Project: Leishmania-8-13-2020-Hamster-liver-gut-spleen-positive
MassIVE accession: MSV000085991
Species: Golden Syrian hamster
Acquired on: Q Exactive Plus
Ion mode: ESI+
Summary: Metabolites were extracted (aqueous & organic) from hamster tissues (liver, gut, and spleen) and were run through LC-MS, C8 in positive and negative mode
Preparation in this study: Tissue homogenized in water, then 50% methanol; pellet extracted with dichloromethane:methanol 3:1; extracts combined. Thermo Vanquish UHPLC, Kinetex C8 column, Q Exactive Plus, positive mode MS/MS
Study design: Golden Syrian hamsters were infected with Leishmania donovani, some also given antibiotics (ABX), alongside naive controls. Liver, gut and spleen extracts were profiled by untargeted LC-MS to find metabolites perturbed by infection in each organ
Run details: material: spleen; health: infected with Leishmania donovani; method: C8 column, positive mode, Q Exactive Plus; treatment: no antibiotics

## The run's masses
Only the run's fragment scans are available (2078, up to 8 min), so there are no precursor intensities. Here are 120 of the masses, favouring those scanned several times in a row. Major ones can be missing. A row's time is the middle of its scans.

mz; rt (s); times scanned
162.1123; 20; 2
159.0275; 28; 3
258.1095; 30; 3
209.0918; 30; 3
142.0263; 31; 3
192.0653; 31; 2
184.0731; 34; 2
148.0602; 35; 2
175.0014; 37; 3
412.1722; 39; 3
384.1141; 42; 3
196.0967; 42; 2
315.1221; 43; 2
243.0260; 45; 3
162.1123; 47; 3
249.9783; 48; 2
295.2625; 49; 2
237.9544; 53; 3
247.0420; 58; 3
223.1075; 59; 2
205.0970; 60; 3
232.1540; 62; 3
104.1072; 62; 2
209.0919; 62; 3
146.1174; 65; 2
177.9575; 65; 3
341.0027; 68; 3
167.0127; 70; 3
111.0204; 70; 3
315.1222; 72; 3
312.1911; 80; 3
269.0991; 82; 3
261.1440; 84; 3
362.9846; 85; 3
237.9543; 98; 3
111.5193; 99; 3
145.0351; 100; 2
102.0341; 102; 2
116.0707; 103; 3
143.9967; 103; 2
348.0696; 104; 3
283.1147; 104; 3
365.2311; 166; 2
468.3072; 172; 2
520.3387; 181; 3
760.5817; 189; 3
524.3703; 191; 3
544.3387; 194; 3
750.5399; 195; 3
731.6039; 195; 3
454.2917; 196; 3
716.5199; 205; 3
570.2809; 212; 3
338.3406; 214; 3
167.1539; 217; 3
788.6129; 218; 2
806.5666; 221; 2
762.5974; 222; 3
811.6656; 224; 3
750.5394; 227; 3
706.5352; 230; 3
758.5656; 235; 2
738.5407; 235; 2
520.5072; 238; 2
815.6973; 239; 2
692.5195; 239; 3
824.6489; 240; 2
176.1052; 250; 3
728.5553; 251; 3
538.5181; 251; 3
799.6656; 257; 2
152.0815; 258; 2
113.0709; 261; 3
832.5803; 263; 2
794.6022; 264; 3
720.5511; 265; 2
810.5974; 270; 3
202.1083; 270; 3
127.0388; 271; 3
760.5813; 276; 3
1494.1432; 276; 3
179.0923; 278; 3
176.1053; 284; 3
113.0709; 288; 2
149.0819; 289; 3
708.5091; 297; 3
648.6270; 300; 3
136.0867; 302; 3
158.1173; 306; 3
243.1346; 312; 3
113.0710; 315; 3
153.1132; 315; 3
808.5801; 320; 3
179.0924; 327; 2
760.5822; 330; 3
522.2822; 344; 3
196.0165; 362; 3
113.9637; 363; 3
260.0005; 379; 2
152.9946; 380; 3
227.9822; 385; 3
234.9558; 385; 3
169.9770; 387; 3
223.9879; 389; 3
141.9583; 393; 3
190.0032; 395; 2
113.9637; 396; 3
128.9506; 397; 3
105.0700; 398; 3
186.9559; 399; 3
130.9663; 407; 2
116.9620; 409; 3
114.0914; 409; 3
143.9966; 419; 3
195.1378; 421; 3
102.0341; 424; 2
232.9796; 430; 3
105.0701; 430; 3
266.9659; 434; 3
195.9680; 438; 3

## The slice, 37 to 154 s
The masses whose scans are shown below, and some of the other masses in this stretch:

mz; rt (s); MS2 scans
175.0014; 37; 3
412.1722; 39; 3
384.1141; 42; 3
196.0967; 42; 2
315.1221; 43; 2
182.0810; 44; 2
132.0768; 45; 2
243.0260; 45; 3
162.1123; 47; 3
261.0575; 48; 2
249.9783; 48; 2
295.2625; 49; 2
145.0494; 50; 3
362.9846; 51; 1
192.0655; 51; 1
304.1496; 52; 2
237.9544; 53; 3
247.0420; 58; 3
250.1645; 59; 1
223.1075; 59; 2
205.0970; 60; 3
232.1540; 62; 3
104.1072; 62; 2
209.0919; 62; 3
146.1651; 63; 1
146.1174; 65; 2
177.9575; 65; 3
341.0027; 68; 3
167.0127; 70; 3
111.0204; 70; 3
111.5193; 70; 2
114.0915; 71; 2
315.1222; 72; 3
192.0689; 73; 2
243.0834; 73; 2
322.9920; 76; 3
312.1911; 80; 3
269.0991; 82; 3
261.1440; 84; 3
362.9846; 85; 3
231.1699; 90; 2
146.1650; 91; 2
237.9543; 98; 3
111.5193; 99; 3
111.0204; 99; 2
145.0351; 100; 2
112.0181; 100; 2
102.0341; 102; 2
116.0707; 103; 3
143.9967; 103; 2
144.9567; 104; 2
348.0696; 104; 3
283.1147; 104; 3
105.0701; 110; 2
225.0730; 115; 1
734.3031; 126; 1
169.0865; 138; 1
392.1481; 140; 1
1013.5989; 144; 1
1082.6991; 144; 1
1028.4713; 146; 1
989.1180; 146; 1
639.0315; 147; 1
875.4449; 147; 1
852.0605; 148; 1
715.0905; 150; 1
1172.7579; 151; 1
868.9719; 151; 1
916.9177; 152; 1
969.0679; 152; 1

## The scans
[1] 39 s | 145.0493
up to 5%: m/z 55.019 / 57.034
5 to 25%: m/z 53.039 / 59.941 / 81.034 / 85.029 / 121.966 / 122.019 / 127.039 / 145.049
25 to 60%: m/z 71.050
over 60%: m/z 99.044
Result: Ion formula C6H9O4+; adduct and structure open. (p = 1.00).
Peaks: 53.039: C4H5+ loss of C2H4O4; 55.019: C3H3O+ loss of C3H6O3; 57.034: C3H5O+ loss of C3H4O3; 71.050: C4H7O+ loss of C2H2O3; 81.034: C5H5O+ loss of CH2O2 + H2O; 85.029: C4H5O2+ loss of C2H4O2; 99.044: C5H7O2+ loss of CH2O2; 127.039: C6H7O3+ loss of H2O; 145.049: C6H9O4+ (precursor)

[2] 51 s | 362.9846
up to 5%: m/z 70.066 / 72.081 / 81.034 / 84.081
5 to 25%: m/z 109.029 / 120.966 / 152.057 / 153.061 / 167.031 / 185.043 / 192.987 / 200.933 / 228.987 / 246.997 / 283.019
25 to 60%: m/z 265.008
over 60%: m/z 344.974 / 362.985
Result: C6H14NaO12P2+; most likely C6H14O12P2 as [M+Na]+. No structure assigned. (p = 0.97).
Chance of each structure for C6H14O12P2 [M+Na]+: 1,6-di-O-phosphono-fructose, O=C(COP(=O)(O)O)C(O)C(O)C(O)COP(=O)(O)O 0.48; Fosfructose, O=P(O)(O)OCC1OC(O)(COP(=O)(O)O)C(O)C1O 0.13; O=C(COP(=O)(O)O)C(O)C(O)C(CO)OP(=O)(O)O 0.05; O=C(CO)C(OP(=O)(O)O)C(O)C(O)COP(=O)(O)O 0.04; other 0.30
Peaks: 81.034: C5H5O+; 109.029: C6H5O2+; 185.043: C6H10NaO5+; 192.987: C3H7NaO6P+; 200.933: H4NaO7P2+; 228.987: CH11O9P2+; 265.008: C6H11NaO8P+ loss of H3PO4; 283.019: C6H13NaO9P+ loss of HPO3; 344.974: C6H12NaO11P2+ loss of H2O; 362.985: C6H14NaO12P2+ (precursor)

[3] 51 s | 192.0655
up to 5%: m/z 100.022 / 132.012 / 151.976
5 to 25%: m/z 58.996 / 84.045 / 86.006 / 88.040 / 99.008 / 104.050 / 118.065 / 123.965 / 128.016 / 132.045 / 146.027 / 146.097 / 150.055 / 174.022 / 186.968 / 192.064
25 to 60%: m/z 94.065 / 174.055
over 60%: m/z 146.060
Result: Best ion formula, uncertain: C10H10NO3+. (p = 0.71).
Peaks: 84.045: C4H6NO+; 88.040: C3H6NO2+; 94.065: C6H8N+ loss of C4H2O3; 99.008: C4H3O3+ loss of C6H7N; 104.050: C7H6N+ loss of C3H4O3; 118.065: C8H8N+ loss of C2H2O3; 132.045: C8H6NO+ loss of C2H4O2; 146.060: C9H8NO+ loss of CH2O2; 150.055: C8H8NO2+ loss of C2H2O; 174.055: C10H8NO2+ loss of H2O; 192.064: C10H10NO3+ (precursor)

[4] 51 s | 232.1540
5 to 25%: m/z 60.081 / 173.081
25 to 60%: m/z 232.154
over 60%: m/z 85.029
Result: C11H22NO4, seen as [M]+: CAR 4:0.
Peaks: 60.081: C3H10N+; 85.029: C4H5O2+; 173.081: C8H13O4+ loss of C3H9N; 232.154: C11H22NO4+ (precursor)

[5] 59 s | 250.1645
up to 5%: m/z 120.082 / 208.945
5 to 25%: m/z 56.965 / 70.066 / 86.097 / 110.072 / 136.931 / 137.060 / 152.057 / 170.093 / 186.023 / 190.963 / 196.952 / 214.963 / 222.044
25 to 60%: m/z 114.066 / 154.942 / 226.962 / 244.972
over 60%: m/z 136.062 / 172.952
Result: Best ion formula, uncertain: C11H24NO5+. This ion alone may not settle the call. Much of the strong signal is not assigned to this ion.

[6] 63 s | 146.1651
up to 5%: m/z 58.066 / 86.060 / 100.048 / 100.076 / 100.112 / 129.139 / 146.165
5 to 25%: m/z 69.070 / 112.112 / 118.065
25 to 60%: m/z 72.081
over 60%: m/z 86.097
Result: C7H20N3+; most likely C7H19N3 as [M+H]+. No structure assigned. (p = 0.99). Likely class: Organonitrogen compounds.
Peaks: 69.070: C5H9+; 72.081: C4H10N+ loss of C3H10N2; 86.097: C5H12N+ loss of C2H8N2; 100.112: C6H14N+ loss of CH6N2; 129.139: C7H17N2+ loss of NH3; 146.165: C7H20N3+ (precursor)

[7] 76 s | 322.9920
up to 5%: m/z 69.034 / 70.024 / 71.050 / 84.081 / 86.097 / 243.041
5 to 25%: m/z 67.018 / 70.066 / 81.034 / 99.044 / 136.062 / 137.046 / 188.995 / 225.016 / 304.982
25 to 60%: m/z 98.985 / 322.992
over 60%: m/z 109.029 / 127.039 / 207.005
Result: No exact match. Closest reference: Inositol 3,4-bisphosphate, O=P(O)(O)OC1C(O)C(O)C(O)C(O)C1OP(=O)(O)O ([M+H]+ 341.0033), shifted by -18.0106 (-H2O). Ion formula C6H13O11P2+. The link is tentative.
Peaks: 81.034: C5H5O+; 98.985: H4O4P+; 99.044: C5H7O2+; 109.029: C6H5O2+; 127.039: C6H7O3+; 225.016: C6H10O7P+ loss of H3PO4; 304.982: C6H11O10P2+ loss of H2O; 322.992: C6H13O11P2+ (precursor)

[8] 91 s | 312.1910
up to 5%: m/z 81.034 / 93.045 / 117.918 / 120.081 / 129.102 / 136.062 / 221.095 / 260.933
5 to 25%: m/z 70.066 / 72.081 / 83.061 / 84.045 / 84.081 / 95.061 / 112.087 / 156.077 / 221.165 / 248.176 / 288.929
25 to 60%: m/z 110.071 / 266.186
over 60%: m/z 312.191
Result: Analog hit: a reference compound | CCCCCCCCC(=O)NC(Cc1c[nH]cn1)C(=O)O | [M+H]+ | delta +15.9949 | +O. So [M+H]+ of C15H25N3O4. Treat the relationship as a lead only.
Peaks: 70.066: C4H8N+; 72.081: C4H10N+; 83.061: C4H7N2+; 84.045: C4H6NO+; 84.081: C5H10N+; 93.045: C5H5N2+; 95.061: C5H7N2+; 110.071: C5H8N3+; 112.087: C5H10N3+; 120.081: C8H10N+; 129.102: C6H13N2O+; 156.077: C6H10N3O2+; 248.176: C14H22N3O+ loss of CH2O2 + H2O; 266.186: C14H24N3O2+ loss of CH2O2; 312.191: C15H26N3O4+ (precursor)

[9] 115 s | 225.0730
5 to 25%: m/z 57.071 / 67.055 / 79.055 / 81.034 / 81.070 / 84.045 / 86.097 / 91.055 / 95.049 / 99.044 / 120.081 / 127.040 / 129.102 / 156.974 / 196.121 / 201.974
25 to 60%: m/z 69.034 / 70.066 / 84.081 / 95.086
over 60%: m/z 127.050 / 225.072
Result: By mass alone: 127.040 C6H7O3+, 120.081 C8H10N+, 99.044 C5H7O2+, 95.086 C7H11+, 95.049 C6H7O+, 81.070 C6H9+, 81.034 C5H5O+, 79.055 C6H7+, 69.034 C4H5O+, 67.055 C5H7+, 57.071 C4H9+.

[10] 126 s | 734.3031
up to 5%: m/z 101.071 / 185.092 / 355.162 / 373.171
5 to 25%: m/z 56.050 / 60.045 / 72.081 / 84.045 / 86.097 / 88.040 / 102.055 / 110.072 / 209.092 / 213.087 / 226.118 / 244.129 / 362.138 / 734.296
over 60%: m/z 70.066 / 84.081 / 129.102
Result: Ion formula C29H48N7O13S+; adduct and structure open. (p = 0.95). Likely class: Polypeptides.
Peaks: 56.050: C3H6N+; 60.045: C2H6NO+; 70.066: C4H8N+; 72.081: C4H10N+; 84.045: C4H6NO+; 84.081: C5H10N+; 86.097: C5H12N+; 88.040: C3H6NO2+; 102.055: C4H8NO2+; 110.072: C5H8N3+; 129.102: C6H13N2O+; 209.092: C10H13N2O3+; 226.118: C10H16N3O3+; 734.296: C29H48N7O13S+ (precursor)

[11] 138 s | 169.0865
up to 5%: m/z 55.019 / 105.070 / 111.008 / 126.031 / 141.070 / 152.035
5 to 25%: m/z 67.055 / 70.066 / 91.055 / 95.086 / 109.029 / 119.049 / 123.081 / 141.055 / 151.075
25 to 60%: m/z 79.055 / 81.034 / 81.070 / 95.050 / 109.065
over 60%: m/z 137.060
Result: Ion formula C9H13O3+; adduct and structure open. (p = 1.00).
Peaks: 67.055: C5H7+; 79.055: C6H7+ loss of C3H6O3; 81.034: C5H5O+ loss of C4H8O2; 81.070: C6H9+ loss of C3H4O3; 91.055: C7H7+ loss of C2H6O3; 95.050: C6H7O+ loss of C3H6O2; 95.086: C7H11+ loss of C2H2O3; 109.029: C6H5O2+ loss of C3H8O; 109.065: C7H9O+ loss of C2H4O2; 119.049: C8H7O+; 123.081: C8H11O+ loss of CH2O2; 137.060: C8H9O2+ loss of CH4O; 141.055: C7H9O3+ loss of C2H4; 151.075: C9H11O2+ loss of H2O

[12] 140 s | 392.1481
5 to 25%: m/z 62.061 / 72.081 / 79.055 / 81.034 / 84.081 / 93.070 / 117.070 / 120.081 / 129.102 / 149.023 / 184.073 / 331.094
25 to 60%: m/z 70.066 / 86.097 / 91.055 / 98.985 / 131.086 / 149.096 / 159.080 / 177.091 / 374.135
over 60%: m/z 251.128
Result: Precursor ion composition C23H22NO5+; no structure assigned.
Peaks: 62.061: C2H8NO+; 70.066: C4H8N+; 72.081: C4H10N+; 79.055: C6H7+; 81.034: C5H5O+; 84.081: C5H10N+; 86.097: C5H12N+; 91.055: C7H7+; 93.070: C7H9+; 117.070: C9H9+; 120.081: C8H10N+; 131.086: C10H11+; 149.023: C8H5O3+; 149.096: C10H13O+; 159.080: C11H11O+; 177.091: C11H13O2+

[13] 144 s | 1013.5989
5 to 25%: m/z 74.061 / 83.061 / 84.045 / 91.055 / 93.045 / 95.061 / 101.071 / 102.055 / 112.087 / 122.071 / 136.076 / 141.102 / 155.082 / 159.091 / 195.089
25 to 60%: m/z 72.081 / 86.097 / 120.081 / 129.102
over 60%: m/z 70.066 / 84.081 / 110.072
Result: By mass alone: 159.091 C10H11N2+, 122.071 C6H8N3+, 120.081 C8H10N+, 112.087 C5H10N3+, 110.072 C5H8N3+, 102.055 C4H8NO2+, 101.071 C4H9N2O+, 95.061 C5H7N2+, 93.045 C5H5N2+, 91.055 C7H7+, 86.097 C5H12N+, 84.081 C5H10N+, 84.045 C4H6NO+, 83.061 C4H7N2+, 74.061 C3H8NO+, 72.081 C4H10N+, 70.066 C4H8N+.

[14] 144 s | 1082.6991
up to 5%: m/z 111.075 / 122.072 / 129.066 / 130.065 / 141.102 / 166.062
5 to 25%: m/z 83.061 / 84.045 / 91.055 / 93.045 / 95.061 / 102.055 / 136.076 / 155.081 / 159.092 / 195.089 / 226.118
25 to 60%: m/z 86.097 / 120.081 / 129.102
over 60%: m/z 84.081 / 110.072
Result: By mass alone: 159.092 C10H11N2+, 136.076 C8H10NO+, 120.081 C8H10N+, 110.072 C5H8N3+, 102.055 C4H8NO2+, 95.061 C5H7N2+, 93.045 C5H5N2+, 91.055 C7H7+, 86.097 C5H12N+, 84.081 C5H10N+, 84.045 C4H6NO+, 83.061 C4H7N2+.

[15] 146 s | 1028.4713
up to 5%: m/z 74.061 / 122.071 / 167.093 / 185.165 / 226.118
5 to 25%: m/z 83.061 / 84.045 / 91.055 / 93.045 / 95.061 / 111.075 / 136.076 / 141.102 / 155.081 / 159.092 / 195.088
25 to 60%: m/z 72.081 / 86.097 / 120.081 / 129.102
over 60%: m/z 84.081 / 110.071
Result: By mass alone: 159.092 C10H11N2+, 136.076 C8H10NO+, 120.081 C8H10N+, 110.071 C5H8N3+, 95.061 C5H7N2+, 93.045 C5H5N2+, 91.055 C7H7+, 86.097 C5H12N+, 84.081 C5H10N+, 84.045 C4H6NO+, 83.061 C4H7N2+, 72.081 C4H10N+.

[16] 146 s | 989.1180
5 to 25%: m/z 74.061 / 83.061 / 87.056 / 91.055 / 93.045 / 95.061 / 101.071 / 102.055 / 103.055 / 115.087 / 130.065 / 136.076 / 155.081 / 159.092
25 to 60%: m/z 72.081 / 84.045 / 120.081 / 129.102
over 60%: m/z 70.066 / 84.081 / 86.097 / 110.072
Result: By mass alone: 159.092 C10H11N2+, 130.065 C9H8N+, 120.081 C8H10N+, 115.087 C5H11N2O+, 110.072 C5H8N3+, 103.055 C8H7+, 102.055 C4H8NO2+, 101.071 C4H9N2O+, 95.061 C5H7N2+, 93.045 C5H5N2+, 91.055 C7H7+, 87.056 C3H7N2O+, 86.097 C5H12N+, 84.081 C5H10N+, 84.045 C4H6NO+, 83.061 C4H7N2+, 74.061 C3H8NO+, 72.081 C4H10N+, 70.066 C4H8N+.

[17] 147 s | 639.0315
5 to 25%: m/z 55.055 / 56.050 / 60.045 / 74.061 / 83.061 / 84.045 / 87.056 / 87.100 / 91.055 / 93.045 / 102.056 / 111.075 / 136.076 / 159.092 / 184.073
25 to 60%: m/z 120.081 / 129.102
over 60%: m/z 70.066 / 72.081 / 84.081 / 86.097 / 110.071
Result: By mass alone: 159.092 C10H11N2+, 120.081 C8H10N+, 110.071 C5H8N3+, 102.056 C4H8NO2+, 93.045 C5H5N2+, 91.055 C7H7+, 87.056 C3H7N2O+, 86.097 C5H12N+, 84.081 C5H10N+, 84.045 C4H6NO+, 83.061 C4H7N2+, 74.061 C3H8NO+, 72.081 C4H10N+, 70.066 C4H8N+, 60.045 C2H6NO+, 56.050 C3H6N+, 55.055 C4H7+.

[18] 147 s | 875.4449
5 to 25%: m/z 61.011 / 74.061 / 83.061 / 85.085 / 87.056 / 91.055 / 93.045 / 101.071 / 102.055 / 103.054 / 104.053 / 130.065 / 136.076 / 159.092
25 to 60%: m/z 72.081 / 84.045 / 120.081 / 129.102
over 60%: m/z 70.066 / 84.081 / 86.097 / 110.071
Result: By mass alone: 159.092 C10H11N2+, 130.065 C9H8N+, 120.081 C8H10N+, 110.071 C5H8N3+, 103.054 C8H7+, 102.055 C4H8NO2+, 101.071 C4H9N2O+, 93.045 C5H5N2+, 91.055 C7H7+, 87.056 C3H7N2O+, 86.097 C5H12N+, 84.081 C5H10N+, 84.045 C4H6NO+, 83.061 C4H7N2+, 74.061 C3H8NO+, 72.081 C4H10N+, 70.066 C4H8N+.

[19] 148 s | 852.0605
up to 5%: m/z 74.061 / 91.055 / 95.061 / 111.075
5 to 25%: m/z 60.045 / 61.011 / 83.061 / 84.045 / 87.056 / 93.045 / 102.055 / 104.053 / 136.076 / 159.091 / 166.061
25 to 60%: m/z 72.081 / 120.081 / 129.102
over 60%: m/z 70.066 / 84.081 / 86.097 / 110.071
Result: By mass alone: 159.091 C10H11N2+, 120.081 C8H10N+, 110.071 C5H8N3+, 102.055 C4H8NO2+, 93.045 C5H5N2+, 87.056 C3H7N2O+, 86.097 C5H12N+, 84.081 C5H10N+, 84.045 C4H6NO+, 83.061 C4H7N2+, 72.081 C4H10N+, 70.066 C4H8N+, 60.045 C2H6NO+.

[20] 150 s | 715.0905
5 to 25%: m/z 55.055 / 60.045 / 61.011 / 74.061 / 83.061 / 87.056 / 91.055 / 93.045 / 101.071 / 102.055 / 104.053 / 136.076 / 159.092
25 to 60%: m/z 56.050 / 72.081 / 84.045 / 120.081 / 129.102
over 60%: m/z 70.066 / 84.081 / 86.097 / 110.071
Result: By mass alone: 159.092 C10H11N2+, 120.081 C8H10N+, 110.071 C5H8N3+, 102.055 C4H8NO2+, 101.071 C4H9N2O+, 93.045 C5H5N2+, 91.055 C7H7+, 87.056 C3H7N2O+, 86.097 C5H12N+, 84.081 C5H10N+, 84.045 C4H6NO+, 83.061 C4H7N2+, 74.061 C3H8NO+, 72.081 C4H10N+, 70.066 C4H8N+, 60.045 C2H6NO+, 56.050 C3H6N+, 55.055 C4H7+.

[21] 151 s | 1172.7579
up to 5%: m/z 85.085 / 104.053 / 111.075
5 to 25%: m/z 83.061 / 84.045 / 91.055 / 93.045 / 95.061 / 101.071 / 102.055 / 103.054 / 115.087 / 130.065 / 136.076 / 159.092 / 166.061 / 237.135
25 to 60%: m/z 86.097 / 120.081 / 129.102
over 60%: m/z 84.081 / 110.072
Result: By mass alone: 159.092 C10H11N2+, 130.065 C9H8N+, 120.081 C8H10N+, 115.087 C5H11N2O+, 110.072 C5H8N3+, 103.054 C8H7+, 102.055 C4H8NO2+, 101.071 C4H9N2O+, 95.061 C5H7N2+, 93.045 C5H5N2+, 91.055 C7H7+, 86.097 C5H12N+, 84.081 C5H10N+, 84.045 C4H6NO+, 83.061 C4H7N2+.

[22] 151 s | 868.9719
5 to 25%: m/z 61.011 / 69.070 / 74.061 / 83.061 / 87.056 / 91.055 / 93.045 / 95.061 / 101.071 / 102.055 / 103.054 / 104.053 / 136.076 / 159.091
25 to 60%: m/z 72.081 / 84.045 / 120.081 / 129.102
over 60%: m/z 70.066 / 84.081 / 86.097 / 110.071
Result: By mass alone: 159.091 C10H11N2+, 120.081 C8H10N+, 110.071 C5H8N3+, 103.054 C8H7+, 102.055 C4H8NO2+, 101.071 C4H9N2O+, 95.061 C5H7N2+, 93.045 C5H5N2+, 91.055 C7H7+, 87.056 C3H7N2O+, 86.097 C5H12N+, 84.081 C5H10N+, 84.045 C4H6NO+, 83.061 C4H7N2+, 74.061 C3H8NO+, 72.081 C4H10N+, 70.066 C4H8N+, 69.070 C5H9+.

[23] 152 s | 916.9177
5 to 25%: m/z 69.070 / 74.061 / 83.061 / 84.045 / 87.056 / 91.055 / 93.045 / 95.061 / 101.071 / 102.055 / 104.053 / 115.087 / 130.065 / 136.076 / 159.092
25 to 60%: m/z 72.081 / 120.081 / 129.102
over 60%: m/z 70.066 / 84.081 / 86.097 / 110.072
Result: By mass alone: 159.092 C10H11N2+, 130.065 C9H8N+, 120.081 C8H10N+, 115.087 C5H11N2O+, 110.072 C5H8N3+, 102.055 C4H8NO2+, 101.071 C4H9N2O+, 95.061 C5H7N2+, 93.045 C5H5N2+, 91.055 C7H7+, 87.056 C3H7N2O+, 86.097 C5H12N+, 84.081 C5H10N+, 84.045 C4H6NO+, 83.061 C4H7N2+, 74.061 C3H8NO+, 72.081 C4H10N+, 70.066 C4H8N+, 69.070 C5H9+.

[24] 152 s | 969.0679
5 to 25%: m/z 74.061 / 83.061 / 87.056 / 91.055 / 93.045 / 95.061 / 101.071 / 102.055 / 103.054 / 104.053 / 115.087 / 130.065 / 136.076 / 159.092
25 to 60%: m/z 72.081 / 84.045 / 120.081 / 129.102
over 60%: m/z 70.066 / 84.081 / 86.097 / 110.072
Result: By mass alone: 159.092 C10H11N2+, 130.065 C9H8N+, 120.081 C8H10N+, 115.087 C5H11N2O+, 110.072 C5H8N3+, 103.054 C8H7+, 102.055 C4H8NO2+, 101.071 C4H9N2O+, 95.061 C5H7N2+, 93.045 C5H5N2+, 91.055 C7H7+, 87.056 C3H7N2O+, 86.097 C5H12N+, 84.081 C5H10N+, 84.045 C4H6NO+, 83.061 C4H7N2+, 74.061 C3H8NO+, 72.081 C4H10N+, 70.066 C4H8N+.

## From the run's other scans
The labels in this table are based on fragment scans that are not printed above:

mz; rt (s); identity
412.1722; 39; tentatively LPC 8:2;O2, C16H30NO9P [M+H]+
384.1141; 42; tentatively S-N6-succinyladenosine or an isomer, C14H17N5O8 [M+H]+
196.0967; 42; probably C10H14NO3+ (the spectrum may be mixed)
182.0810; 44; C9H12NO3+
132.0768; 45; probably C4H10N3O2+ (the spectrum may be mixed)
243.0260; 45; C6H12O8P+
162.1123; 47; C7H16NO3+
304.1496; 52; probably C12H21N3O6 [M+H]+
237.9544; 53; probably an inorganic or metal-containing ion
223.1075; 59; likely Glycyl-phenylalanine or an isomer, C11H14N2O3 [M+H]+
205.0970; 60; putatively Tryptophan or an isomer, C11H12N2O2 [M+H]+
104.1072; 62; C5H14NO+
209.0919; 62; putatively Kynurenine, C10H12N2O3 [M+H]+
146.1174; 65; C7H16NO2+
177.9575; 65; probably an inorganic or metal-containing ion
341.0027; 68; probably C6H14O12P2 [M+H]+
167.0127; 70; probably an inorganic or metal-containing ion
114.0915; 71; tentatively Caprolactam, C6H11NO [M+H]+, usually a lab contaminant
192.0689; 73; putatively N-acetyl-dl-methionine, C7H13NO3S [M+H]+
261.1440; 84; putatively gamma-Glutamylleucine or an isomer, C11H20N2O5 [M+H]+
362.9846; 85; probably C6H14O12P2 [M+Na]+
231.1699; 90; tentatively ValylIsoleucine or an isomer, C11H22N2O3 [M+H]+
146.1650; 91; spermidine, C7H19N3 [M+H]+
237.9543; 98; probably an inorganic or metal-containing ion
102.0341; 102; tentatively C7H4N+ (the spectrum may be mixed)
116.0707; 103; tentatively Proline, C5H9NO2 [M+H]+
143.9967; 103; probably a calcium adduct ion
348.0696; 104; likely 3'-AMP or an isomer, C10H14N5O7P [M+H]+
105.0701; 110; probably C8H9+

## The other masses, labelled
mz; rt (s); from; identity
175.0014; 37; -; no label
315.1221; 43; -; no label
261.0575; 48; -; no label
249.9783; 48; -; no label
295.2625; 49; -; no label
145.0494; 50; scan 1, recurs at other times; C6H9O4+ (perhaps background, or a peak's tail)
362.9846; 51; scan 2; probably C6H14O12P2 [M+Na]+
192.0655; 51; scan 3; tentatively C10H10NO3+
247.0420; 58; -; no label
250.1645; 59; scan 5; tentatively C11H24NO5+ (the spectrum may be mixed)
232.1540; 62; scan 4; putatively CAR 4:0, C11H22NO4 [M]+
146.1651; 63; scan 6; probably C7H19N3 [M+H]+
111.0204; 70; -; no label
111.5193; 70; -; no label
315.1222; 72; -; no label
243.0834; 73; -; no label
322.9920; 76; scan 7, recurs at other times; C6H13O11P2+ (perhaps background, or a peak's tail)
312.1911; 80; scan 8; probably C15H25N3O4 [M+H]+
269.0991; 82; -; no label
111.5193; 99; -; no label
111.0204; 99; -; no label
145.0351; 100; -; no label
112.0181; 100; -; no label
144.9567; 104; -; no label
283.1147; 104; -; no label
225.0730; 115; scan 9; no label
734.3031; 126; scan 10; C29H48N7O13S+
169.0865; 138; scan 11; C9H13O3+
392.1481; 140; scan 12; C23H22NO5+
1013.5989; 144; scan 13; no label
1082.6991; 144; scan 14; no label
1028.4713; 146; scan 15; no label
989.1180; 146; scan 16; no label
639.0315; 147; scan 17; no label
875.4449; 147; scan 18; no label
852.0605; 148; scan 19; no label
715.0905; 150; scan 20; no label
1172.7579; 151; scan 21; no label
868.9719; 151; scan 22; no label
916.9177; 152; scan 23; no label
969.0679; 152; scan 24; no label